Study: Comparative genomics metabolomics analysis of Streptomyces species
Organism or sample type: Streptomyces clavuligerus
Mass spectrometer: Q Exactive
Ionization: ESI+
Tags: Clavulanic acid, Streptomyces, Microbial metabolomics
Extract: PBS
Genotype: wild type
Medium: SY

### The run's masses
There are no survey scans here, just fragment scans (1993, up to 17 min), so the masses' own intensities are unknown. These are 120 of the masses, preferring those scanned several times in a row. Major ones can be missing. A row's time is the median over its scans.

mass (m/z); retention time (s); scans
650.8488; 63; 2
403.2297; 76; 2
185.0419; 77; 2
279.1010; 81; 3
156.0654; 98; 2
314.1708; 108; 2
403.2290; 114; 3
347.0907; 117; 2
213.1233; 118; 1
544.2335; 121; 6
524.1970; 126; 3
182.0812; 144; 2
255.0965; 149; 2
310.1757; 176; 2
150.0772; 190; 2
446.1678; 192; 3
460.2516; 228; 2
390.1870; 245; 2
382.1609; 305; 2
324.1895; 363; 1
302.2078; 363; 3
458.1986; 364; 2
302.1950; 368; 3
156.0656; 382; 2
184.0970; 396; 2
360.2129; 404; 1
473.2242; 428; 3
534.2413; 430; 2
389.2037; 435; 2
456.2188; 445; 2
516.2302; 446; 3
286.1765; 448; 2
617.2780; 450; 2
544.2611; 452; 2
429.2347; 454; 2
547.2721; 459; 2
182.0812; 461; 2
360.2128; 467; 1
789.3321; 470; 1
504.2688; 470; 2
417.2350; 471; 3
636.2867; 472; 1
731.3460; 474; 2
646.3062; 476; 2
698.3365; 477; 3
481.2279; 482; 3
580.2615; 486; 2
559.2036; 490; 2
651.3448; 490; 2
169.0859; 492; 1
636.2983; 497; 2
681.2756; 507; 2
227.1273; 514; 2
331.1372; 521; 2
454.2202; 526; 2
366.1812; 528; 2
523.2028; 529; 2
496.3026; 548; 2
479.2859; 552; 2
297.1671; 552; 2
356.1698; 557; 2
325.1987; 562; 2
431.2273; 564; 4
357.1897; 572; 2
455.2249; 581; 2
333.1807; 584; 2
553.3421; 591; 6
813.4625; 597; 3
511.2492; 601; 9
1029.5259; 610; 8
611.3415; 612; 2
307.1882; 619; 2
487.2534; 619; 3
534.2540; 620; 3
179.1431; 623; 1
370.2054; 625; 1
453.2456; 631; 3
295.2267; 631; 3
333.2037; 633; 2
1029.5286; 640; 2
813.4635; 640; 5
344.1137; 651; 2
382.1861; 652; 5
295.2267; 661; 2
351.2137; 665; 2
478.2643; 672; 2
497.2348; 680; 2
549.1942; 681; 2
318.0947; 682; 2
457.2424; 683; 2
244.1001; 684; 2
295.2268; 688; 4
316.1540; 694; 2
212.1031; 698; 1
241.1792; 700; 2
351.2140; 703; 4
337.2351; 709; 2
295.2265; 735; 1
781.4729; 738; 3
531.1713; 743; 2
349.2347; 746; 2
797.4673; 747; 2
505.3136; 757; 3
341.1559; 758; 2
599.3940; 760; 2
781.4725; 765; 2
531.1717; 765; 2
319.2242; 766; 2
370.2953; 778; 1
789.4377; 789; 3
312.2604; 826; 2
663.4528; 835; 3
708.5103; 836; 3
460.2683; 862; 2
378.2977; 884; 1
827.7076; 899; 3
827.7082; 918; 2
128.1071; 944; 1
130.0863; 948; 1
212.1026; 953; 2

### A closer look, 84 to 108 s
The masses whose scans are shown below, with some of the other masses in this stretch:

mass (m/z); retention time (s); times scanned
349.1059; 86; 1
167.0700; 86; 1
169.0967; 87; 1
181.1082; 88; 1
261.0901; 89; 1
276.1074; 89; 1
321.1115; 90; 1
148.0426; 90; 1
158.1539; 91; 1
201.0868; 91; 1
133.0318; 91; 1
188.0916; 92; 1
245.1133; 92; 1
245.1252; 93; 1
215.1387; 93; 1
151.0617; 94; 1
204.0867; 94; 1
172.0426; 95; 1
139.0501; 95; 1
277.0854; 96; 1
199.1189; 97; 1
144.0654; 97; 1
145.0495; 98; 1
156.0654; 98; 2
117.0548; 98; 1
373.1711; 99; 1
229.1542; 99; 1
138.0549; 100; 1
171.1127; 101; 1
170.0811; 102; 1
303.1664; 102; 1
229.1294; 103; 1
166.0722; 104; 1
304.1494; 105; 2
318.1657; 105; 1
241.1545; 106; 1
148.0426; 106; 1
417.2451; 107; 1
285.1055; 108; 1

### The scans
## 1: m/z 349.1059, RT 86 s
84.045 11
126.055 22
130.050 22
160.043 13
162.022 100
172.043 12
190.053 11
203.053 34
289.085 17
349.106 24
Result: Precursor loses C2H4O2 to 289.085. By mass alone: 130.050 C5H8NO3+, 126.055 C6H8NO2+, 84.045 C4H6NO+. Ranked ion formulas (unconfirmed): C13H21N2O7S+ 0.21. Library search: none.

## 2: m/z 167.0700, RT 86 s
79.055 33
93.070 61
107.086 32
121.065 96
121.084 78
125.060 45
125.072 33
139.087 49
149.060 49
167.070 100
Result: Precursor loses H2O to 149.060, C2H2O to 125.060, CH2O2 to 121.065, C2H2O3 to 93.070. By mass alone: 125.072 C6H9N2O+, 125.060 C7H9O2+, 121.065 C8H9O+, 107.086 C8H11+, 93.070 C7H9+, 79.055 C6H7+. Formula: undetermined. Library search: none.

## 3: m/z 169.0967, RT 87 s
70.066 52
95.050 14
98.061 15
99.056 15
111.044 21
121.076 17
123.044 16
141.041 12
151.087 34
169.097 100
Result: [M+H]+ of C8H12N2O2; best candidate, uncertain: Cyclo(-Ala-Pro), CC1N=C(O)C2CCCN2C1=O.
Annotated peaks:
70.066: C4H8N+ (C4H5NO2 lost)
95.050: C6H7O+ (C2H6N2O lost)
98.061: C5H8NO+ (C3H5NO lost)
99.056: C4H7N2O+ (C4H6O lost)
111.044: C6H7O2+ (C2H6N2 lost)
121.076: C7H9N2+ (CH4O2 lost)
123.044: C7H7O2+ (CH6N2 lost)
151.087: C8H11N2O+ (H2O lost)
169.097: precursor
Chance of each structure for C8H12N2O2 [M+H]+:
Cyclo(-Ala-Pro), CC1N=C(O)C2CCCN2C1=O: 59%
not listed: 41%

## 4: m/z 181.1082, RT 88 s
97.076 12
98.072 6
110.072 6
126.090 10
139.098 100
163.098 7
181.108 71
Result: Ion formula C8H13N4O+; adduct and structure open.
Annotated peaks:
97.076: C5H9N2+ (C3H4N2O lost)
98.072: C4H8N3+ (C4H5NO lost)
110.072: C5H8N3+ (C3H5NO lost)
139.098: C6H11N4+ (C2H2O lost)
163.098: C8H11N4+ (H2O lost)
181.108: precursor

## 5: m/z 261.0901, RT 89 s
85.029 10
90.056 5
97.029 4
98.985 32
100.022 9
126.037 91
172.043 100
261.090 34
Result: Ion formula probably C10H17N2O4S+.
Annotated peaks:
85.029: C4H5O2+ (C6H12N2O2S lost)
90.056: C3H8NO2+ (C7H9NO2S lost)
97.029: C5H5O2+ (C5H12N2O2S lost)
100.022: C4H6NS+ (C6H11NO4 lost)
126.037: C6H8NS+ (C4H9NO4 lost)
172.043: C7H10NO2S+ (C3H7NO2 lost)
261.090: precursor

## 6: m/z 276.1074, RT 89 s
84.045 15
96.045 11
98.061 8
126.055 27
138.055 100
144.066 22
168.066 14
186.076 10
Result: Ion formula C11H18NO7+; adduct and structure open. Likely class: Organooxygen compounds.
Annotated peaks:
84.045: C4H6NO+ (C7H12O6 lost)
96.045: C5H6NO+ (C6H12O6 lost)
98.061: C5H8NO+ (C6H10O6 lost)
126.055: C6H8NO2+ (C5H10O5 lost)
138.055: C7H8NO2+ (C4H10O5 lost)
144.066: C6H10NO3+ (C5H8O4 lost)
168.066: C8H10NO3+ (C3H8O4 lost)
186.076: C8H12NO4+ (C3H6O3 lost)

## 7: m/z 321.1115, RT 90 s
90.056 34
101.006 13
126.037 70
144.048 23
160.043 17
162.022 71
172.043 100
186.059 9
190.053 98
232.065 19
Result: C12H21N2O6S+; most likely C12H20N2O6S as [M+H]+. No structure assigned. Likely class: Carboxylic acids and derivatives.
Annotated peaks:
90.056: C3H8NO2+
101.006: C4H5OS+
126.037: C6H8NS+ (C6H13NO6 lost)
144.048: C6H10NOS+ (C6H11NO5 lost)
160.043: C6H10NO2S+ (C6H11NO4 lost)
162.022: C5H8NO3S+ (C7H13NO3 lost)
172.043: C7H10NO2S+ (C5H11NO4 lost)
186.059: C8H12NO2S+ (C4H9NO4 lost)
190.053: C7H12NO3S+ (C5H9NO3 lost)
232.065: C9H14NO4S+ (C3H7NO2 lost)

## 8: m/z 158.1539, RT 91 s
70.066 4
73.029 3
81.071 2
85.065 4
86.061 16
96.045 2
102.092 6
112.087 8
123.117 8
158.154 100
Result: Ion formula C9H20NO+; adduct and structure open.
Annotated peaks:
70.066: C4H8N+ (C5H12O lost)
81.071: C6H9+
85.065: C5H9O+ (C4H11N lost)
86.061: C4H8NO+ (C5H12 lost)
102.092: C5H12NO+ (C4H8 lost)
123.117: C9H15+ (H2O + NH3 lost)
158.154: precursor

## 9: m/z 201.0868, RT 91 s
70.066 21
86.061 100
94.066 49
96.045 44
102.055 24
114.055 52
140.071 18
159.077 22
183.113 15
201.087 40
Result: Ion formula C8H13N2O4+; adduct and structure open.
Annotated peaks:
70.066: C4H8N+ (C4H5NO4 lost)
86.061: C4H8NO+ (C4H5NO3 lost)
94.066: C6H8N+ (C2H5NO4 lost)
96.045: C5H6NO+ (C3H7NO3 lost)
102.055: C4H8NO2+ (C4H5NO2 lost)
114.055: C5H8NO2+ (C3H5NO2 lost)
140.071: C7H10NO2+ (CH3NO2 lost)
159.077: C6H11N2O3+ (C2H2O lost)
201.087: precursor
Chance of each structure for C8H12N2O4 [M+H]+:
NC(CC1CN2C(=O)CC2O1)C(=O)O: 16%
not listed: 84%

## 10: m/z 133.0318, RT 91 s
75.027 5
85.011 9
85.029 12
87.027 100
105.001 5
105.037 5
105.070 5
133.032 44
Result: C5H9O2S+; most likely C5H8O2S as [M+H]+. No structure assigned.
Annotated peaks:
75.027: C3H7S+ (C2H2O2 lost)
85.011: C4H5S+ (CH4O2 lost)
85.029: C4H5O2+ (CH4S lost)
87.027: C4H7S+ (CH2O2 lost)
105.001: C3H5O2S+ (C2H4 lost)
105.037: C4H9OS+ (CO lost)
133.032: precursor
Chance of each structure for C5H8O2S [M+H]+:
3-methylsulfanyloxolan-2-one, CSC1CCOC1=O: 49%
C=CCOC(=O)SC (in silico): 4%
not listed: 47%

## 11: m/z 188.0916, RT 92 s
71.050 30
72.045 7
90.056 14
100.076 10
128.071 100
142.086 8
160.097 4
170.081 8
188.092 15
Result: C8H14NO4+; most likely C8H13NO4 as [M+H]+. No structure assigned.
Annotated peaks:
71.050: C4H7O+ (C4H7NO3 lost)
72.045: C3H6NO+ (C5H8O3 lost)
90.056: C3H8NO2+ (C5H6O2 lost)
100.076: C5H10NO+ (C3H4O3 lost)
128.071: C6H10NO2+ (C2H4O2 lost)
142.086: C7H12NO2+ (CH2O2 lost)
160.097: C7H14NO3+ (CO lost)
170.081: C8H12NO3+ (H2O lost)
188.092: precursor

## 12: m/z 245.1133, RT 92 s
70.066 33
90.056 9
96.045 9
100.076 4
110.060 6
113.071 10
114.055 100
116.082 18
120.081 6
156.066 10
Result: Ion formula C10H17N2O5+; adduct and structure open. Likely class: Carboxylic acids and derivatives.
Annotated peaks:
70.066: C4H8N+ (C6H9NO5 lost)
90.056: C3H8NO2+ (C7H9NO3 lost)
96.045: C5H6NO+ (C5H11NO4 lost)
100.076: C5H10NO+ (C5H7NO4 lost)
110.060: C6H8NO+ (C4H9NO4 lost)
113.071: C5H9N2O+ (C5H8O4 lost)
114.055: C5H8NO2+ (C5H9NO3 lost)
120.081: C8H10N+ (C2H7NO5 lost)
156.066: C7H10NO3+ (C3H7NO2 lost)

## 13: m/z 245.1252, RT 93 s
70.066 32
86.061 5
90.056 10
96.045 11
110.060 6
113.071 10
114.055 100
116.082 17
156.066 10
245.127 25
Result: Precursor loses C5H7NO3 to 116.082. By mass alone: 156.066 C7H10NO3+, 116.082 C4H10N3O+, 114.055 C5H8NO2+, 113.071 C5H9N2O+, 110.060 C6H8NO+, 96.045 C5H6NO+, 90.056 C3H8NO2+. Formula: undetermined. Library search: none.

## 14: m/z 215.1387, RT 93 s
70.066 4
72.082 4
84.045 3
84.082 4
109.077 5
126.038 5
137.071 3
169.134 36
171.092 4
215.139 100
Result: C10H19N2O3+; most likely C10H18N2O3 as [M+H]+. No structure assigned.
Annotated peaks:
70.066: C4H8N+ (C6H11NO3 lost)
72.082: C4H10N+ (C6H9NO3 lost)
84.045: C4H6NO+ (C6H13NO2 lost)
84.082: C5H10N+ (C5H9NO3 lost)
109.077: C6H9N2+ (C4H10O3 lost)
137.071: C7H9N2O+
169.134: C9H17N2O+ (CH2O2 lost)
215.139: precursor

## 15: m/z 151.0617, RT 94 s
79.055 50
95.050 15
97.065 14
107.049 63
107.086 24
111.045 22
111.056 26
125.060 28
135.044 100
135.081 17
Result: Ion formula probably C5H12NO2S+. What was isolated is the M+1 isotope of that ion.

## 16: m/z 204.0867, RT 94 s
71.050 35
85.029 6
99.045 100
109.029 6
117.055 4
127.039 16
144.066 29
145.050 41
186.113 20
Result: Ion formula C8H14NO5+; adduct and structure open.
Annotated peaks:
71.050: C4H7O+ (C4H7NO4 lost)
85.029: C4H5O2+ (C4H9NO3 lost)
99.045: C5H7O2+ (C3H7NO3 lost)
109.029: C6H5O2+
117.055: C5H9O3+ (C3H5NO2 lost)
127.039: C6H7O3+ (C2H7NO2 lost)
144.066: C6H10NO3+ (C2H4O2 lost)
145.050: C6H9O4+ (C2H5NO lost)

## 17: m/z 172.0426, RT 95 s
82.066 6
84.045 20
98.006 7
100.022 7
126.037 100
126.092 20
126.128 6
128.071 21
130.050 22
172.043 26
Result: C7H10NO2S+; most likely C7H9NO2S as [M+H]+. No structure assigned.
Annotated peaks:
82.066: C5H8N+ (C2H2O2S lost)
84.045: C4H6NO+ (C3H4OS lost)
98.006: C4H4NS+ (C3H6O2 lost)
100.022: C4H6NS+ (C3H4O2 lost)
126.037: C6H8NS+ (CH2O2 lost)
128.071: C6H10NO2+ (CS lost)
172.043: precursor

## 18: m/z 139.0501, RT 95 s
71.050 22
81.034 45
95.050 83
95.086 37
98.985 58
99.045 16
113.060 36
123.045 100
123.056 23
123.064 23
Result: C6H7N2O2+; most likely C6H6N2O2 as [M+H]+. No structure assigned. Much of the strong signal is not assigned to this ion.

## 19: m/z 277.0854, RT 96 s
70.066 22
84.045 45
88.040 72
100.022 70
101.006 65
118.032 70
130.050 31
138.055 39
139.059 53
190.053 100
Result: Ion formula probably C10H17N2O5S+.
Annotated peaks:
70.066: C4H8N+
84.045: C4H6NO+ (C6H11NO4S lost)
88.040: C3H6NO2+ (C7H11NO3S lost)
100.022: C4H6NS+ (C6H11NO5 lost)
101.006: C4H5OS+ (C6H12N2O4 lost)
118.032: C4H8NOS+ (C6H9NO4 lost)
130.050: C5H8NO3+ (C5H9NO2S lost)
138.055: C7H8NO2+ (C3H9NO3S lost)
139.059: C8H11S+ (C2H6N2O5 lost)
190.053: C7H12NO3S+ (C3H5NO2 lost)

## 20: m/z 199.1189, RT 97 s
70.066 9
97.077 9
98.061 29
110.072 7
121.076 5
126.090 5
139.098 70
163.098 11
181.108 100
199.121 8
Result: C8H15N4O2+; most likely C8H14N4O2 as [M+H]+. No structure assigned.
Annotated peaks:
70.066: C4H8N+ (C4H7N3O2 lost)
97.077: C5H9N2+ (C3H6N2O2 lost)
98.061: C5H8NO+ (C3H7N3O lost)
110.072: C5H8N3+ (C3H7NO2 lost)
121.076: C7H9N2+ (CH6N2O2 lost)
139.098: C6H11N4+ (C2H4O2 lost)
163.098: C8H11N4+ (2 H2O lost)
181.108: C8H13N4O+ (H2O lost)
199.121: precursor

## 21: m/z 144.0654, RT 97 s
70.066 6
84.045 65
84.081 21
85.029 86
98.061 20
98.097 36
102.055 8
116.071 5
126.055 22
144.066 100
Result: Ion formula C6H10NO3+; adduct and structure open.
Annotated peaks:
70.066: C4H8N+ (C2H2O3 lost)
84.045: C4H6NO+ (C2H4O2 lost)
85.029: C4H5O2+ (C2H5NO lost)
98.061: C5H8NO+ (CH2O2 lost)
102.055: C4H8NO2+ (C2H2O lost)
116.071: C5H10NO2+ (CO lost)
126.055: C6H8NO2+ (H2O lost)
144.066: precursor

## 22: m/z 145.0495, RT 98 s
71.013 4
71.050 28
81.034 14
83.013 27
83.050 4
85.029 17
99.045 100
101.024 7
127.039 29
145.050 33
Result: Ion formula C6H9O4+; adduct and structure open.
Annotated peaks:
71.013: C3H3O2+ (C3H6O2 lost)
71.050: C4H7O+ (C2H2O3 lost)
81.034: C5H5O+ (CH2O2 + H2O lost)
83.013: C4H3O2+ (C2H6O2 lost)
83.050: C5H7O+ (CH2O3 lost)
85.029: C4H5O2+ (C2H4O2 lost)
99.045: C5H7O2+ (CH2O2 lost)
101.024: C4H5O3+ (C2H4O lost)
127.039: C6H7O3+ (H2O lost)
145.050: precursor

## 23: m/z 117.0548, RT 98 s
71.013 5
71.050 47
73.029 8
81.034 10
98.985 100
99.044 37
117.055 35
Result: C5H9O3+; most likely C5H8O3 as [M+H]+. No structure assigned.

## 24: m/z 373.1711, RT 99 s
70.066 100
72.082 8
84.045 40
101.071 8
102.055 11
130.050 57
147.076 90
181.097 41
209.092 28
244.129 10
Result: By mass alone: 147.076 C5H11N2O3+, 130.050 C5H8NO3+, 102.055 C4H8NO2+, 101.071 C4H9N2O+, 84.045 C4H6NO+. Commonly read as 84.045 (glutamate or glutamine fragment), though other structures fit. Formula: undetermined. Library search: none.

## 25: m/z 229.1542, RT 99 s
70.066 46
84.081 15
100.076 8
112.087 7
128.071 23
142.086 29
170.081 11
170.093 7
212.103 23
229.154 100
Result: C11H21N2O3+; most likely C11H20N2O3 as [M+H]+. No structure assigned. A better scan would help confirm this.
Annotated peaks:
70.066: C4H8N+ (C7H13NO3 lost)
84.081: C5H10N+ (C6H11NO3 lost)
100.076: C5H10NO+ (C6H11NO2 lost)
128.071: C6H10NO2+ (C5H11NO lost)
142.086: C7H12NO2+ (C4H9NO lost)
170.081: C8H12NO3+ (C3H9N lost)
229.154: precursor

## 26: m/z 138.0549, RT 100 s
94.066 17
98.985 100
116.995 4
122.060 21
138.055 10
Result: Ion formula C7H8NO2+; adduct and structure open. Much of the strong signal is not assigned to this ion.

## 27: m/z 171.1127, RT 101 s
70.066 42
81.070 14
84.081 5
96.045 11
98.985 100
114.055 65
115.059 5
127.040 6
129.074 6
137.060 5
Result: C8H15N2O2+; most likely C8H14N2O2 as [M+H]+. No structure assigned.
Annotated peaks:
70.066: C4H8N+ (C4H7NO2 lost)
81.070: C6H9+ (C2H6N2O2 lost)
84.081: C5H10N+ (C3H5NO2 lost)
96.045: C5H6NO+ (C3H9NO lost)
114.055: C5H8NO2+ (C3H7N lost)

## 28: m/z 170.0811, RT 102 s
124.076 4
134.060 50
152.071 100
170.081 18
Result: Likely pyridoxine, Cc1ncc(CO)c(CO)c1O or a close isomer (C8H11NO3, [M+H]+).
Annotated peaks:
124.076: C7H10NO+ (CH2O2 lost)
134.060: C8H8NO+ (2 H2O lost)
152.071: C8H10NO2+ (H2O lost)
170.081: precursor
Chance of each structure for C8H11NO3 [M+H]+:
pyridoxine, Cc1ncc(CO)c(CO)c1O: 45%
not listed: 55%

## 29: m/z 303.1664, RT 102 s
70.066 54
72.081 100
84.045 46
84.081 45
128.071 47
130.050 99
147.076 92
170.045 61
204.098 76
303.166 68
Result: [M+H]+ of C12H22N4O5; a weak lead is Val-Gly-Gln, CC(C)C(N)C(=O)NCC(=O)NC(CCC(N)=O)C(=O)O or something close to it.
Annotated peaks:
70.066: C4H8N+
72.081: C4H10N+
84.045: C4H6NO+
84.081: C5H10N+
128.071: C6H10NO2+ (C6H13N3O3 lost)
130.050: C5H8NO3+ (C7H15N3O2 lost)
147.076: C5H11N2O3+ (C7H12N2O2 lost)
170.045: C7H8NO4+ (C5H15N3O lost)
204.098: C7H14N3O4+ (C5H9NO lost)
303.166: precursor

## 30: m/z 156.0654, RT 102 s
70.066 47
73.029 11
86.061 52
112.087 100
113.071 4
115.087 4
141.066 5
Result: Ion formula C7H10NO3+; adduct and structure open.
Annotated peaks:
70.066: C4H8N+ (C3H2O3 lost)
73.029: C3H5O2+ (C4H5NO lost)
86.061: C4H8NO+ (C3H2O2 lost)

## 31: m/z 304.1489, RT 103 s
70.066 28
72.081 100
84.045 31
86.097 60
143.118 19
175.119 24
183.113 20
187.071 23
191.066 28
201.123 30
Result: C12H22N3O6+; most likely C12H21N3O6 as [M+H]+. No structure assigned.
Annotated peaks:
70.066: C4H8N+
72.081: C4H10N+
84.045: C4H6NO+
86.097: C5H12N+
143.118: C7H15N2O+ (C5H7NO5 lost)
183.113: C9H15N2O2+ (C3H7NO4 lost)
187.071: C7H11N2O4+ (C5H11NO2 lost)
191.066: C6H11N2O5+ (C6H11NO lost)
201.123: C9H17N2O3+ (C3H5NO3 lost)
Chance of each structure for C12H21N3O6 [M+H]+:
Val-Glu-Gly, CC(C)C(N)C(=O)NC(CCC(=O)O)C(=O)NCC(=O)O: 12%
not listed: 88%

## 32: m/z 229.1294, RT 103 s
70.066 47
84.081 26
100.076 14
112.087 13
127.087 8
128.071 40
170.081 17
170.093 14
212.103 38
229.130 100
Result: C9H17N4O3+; most likely C9H16N4O3 as [M+H]+. No structure assigned.
Annotated peaks:
70.066: C4H8N+ (C5H9N3O3 lost)
84.081: C5H10N+ (C4H7N3O3 lost)
100.076: C5H10NO+ (C4H7N3O2 lost)
112.087: C5H10N3+ (C4H7NO3 lost)
127.087: C6H11N2O+ (C3H6N2O2 lost)
128.071: C6H10NO2+ (C3H7N3O lost)
170.081: C8H12NO3+ (CH5N3 lost)
170.093: C7H12N3O2+ (C2H5NO lost)
212.103: C9H14N3O3+ (NH3 lost)
229.130: precursor

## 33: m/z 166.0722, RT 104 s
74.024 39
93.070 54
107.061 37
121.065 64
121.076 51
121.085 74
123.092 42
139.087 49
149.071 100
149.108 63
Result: Ion formula probably C6H8N5O+. A better scan would help confirm this. Much of the strong signal is not assigned to this ion.

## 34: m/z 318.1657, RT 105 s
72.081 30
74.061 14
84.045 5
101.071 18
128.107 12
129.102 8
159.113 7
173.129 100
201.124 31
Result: C13H24N3O6+; most likely C13H23N3O6 as [M+H]+. No structure assigned.
Annotated peaks:
72.081: C4H10N+
74.061: C3H8NO+
84.045: C4H6NO+
101.071: C4H9N2O+
128.107: C7H14NO+ (C6H10N2O5 lost)
129.102: C6H13N2O+ (C7H11NO5 lost)
159.113: C7H15N2O2+ (C6H9NO4 lost)
173.129: C8H17N2O2+ (C5H7NO4 lost)
201.124: C9H17N2O3+ (C4H7NO3 lost)

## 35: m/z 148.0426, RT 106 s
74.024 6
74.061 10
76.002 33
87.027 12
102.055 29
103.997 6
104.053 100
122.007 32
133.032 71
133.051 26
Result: C5H10NO2S+; most likely C5H9NO2S as [M+H]+. No structure assigned.

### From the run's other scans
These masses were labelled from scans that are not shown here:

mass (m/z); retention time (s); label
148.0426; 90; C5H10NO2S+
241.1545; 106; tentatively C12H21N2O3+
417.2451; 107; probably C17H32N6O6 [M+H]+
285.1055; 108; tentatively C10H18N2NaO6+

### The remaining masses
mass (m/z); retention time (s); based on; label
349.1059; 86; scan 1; unknown
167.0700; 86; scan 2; unknown
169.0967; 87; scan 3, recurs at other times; tentatively Cyclo(-Ala-Pro), C8H12N2O2 [M+H]+ (perhaps background, or a peak's tail)
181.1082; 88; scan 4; C8H13N4O+
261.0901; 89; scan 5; tentatively C10H17N2O4S+
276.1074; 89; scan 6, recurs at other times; C11H18NO7+ (perhaps background, or a peak's tail)
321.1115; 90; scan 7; probably C12H20N2O6S [M+H]+
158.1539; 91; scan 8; C9H20NO+
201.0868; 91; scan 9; C8H13N2O4+
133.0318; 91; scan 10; probably C5H8O2S [M+H]+
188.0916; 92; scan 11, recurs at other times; probably C8H13NO4 [M+H]+ (perhaps background, or a peak's tail)
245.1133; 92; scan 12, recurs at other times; C10H17N2O5+ (perhaps background, or a peak's tail)
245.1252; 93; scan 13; unknown
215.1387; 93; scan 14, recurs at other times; probably C10H18N2O3 [M+H]+ (perhaps background, or a peak's tail)
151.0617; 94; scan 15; perhaps an isotope peak of C5H12NO2S+
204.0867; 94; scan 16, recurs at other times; C8H14NO5+ (perhaps background, or a peak's tail)
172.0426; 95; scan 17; probably C7H9NO2S [M+H]+
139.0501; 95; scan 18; probably C6H6N2O2 [M+H]+ (the spectrum may be mixed)
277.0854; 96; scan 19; tentatively C10H17N2O5S+
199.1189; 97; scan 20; probably C8H14N4O2 [M+H]+
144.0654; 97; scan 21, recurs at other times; C6H10NO3+ (perhaps background, or a peak's tail)
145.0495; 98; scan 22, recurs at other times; C6H9O4+ (perhaps background, or a peak's tail)
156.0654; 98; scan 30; C7H10NO3+
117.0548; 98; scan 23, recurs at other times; probably C5H8O3 [M+H]+ (perhaps background, or a peak's tail)
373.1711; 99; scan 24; unknown
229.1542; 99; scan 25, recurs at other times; probably C11H20N2O3 [M+H]+ (perhaps background, or a peak's tail)
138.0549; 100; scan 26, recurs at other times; probably C7H8NO2+ (the spectrum may be mixed) (perhaps background, or a peak's tail)
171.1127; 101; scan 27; probably C8H14N2O2 [M+H]+
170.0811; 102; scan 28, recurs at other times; likely pyridoxine or an isomer, C8H11NO3 [M+H]+ (perhaps background, or a peak's tail)
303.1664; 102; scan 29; tentatively Val-Gly-Gln or an isomer, C12H22N4O5 [M+H]+
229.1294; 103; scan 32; probably C9H16N4O3 [M+H]+
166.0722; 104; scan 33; tentatively C6H8N5O+ (the spectrum may be mixed)
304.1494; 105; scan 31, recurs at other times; probably C12H21N3O6 [M+H]+ (perhaps background, or a peak's tail)
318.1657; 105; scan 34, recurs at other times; probably C13H23N3O6 [M+H]+ (perhaps background, or a peak's tail)
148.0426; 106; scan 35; probably C5H9NO2S [M+H]+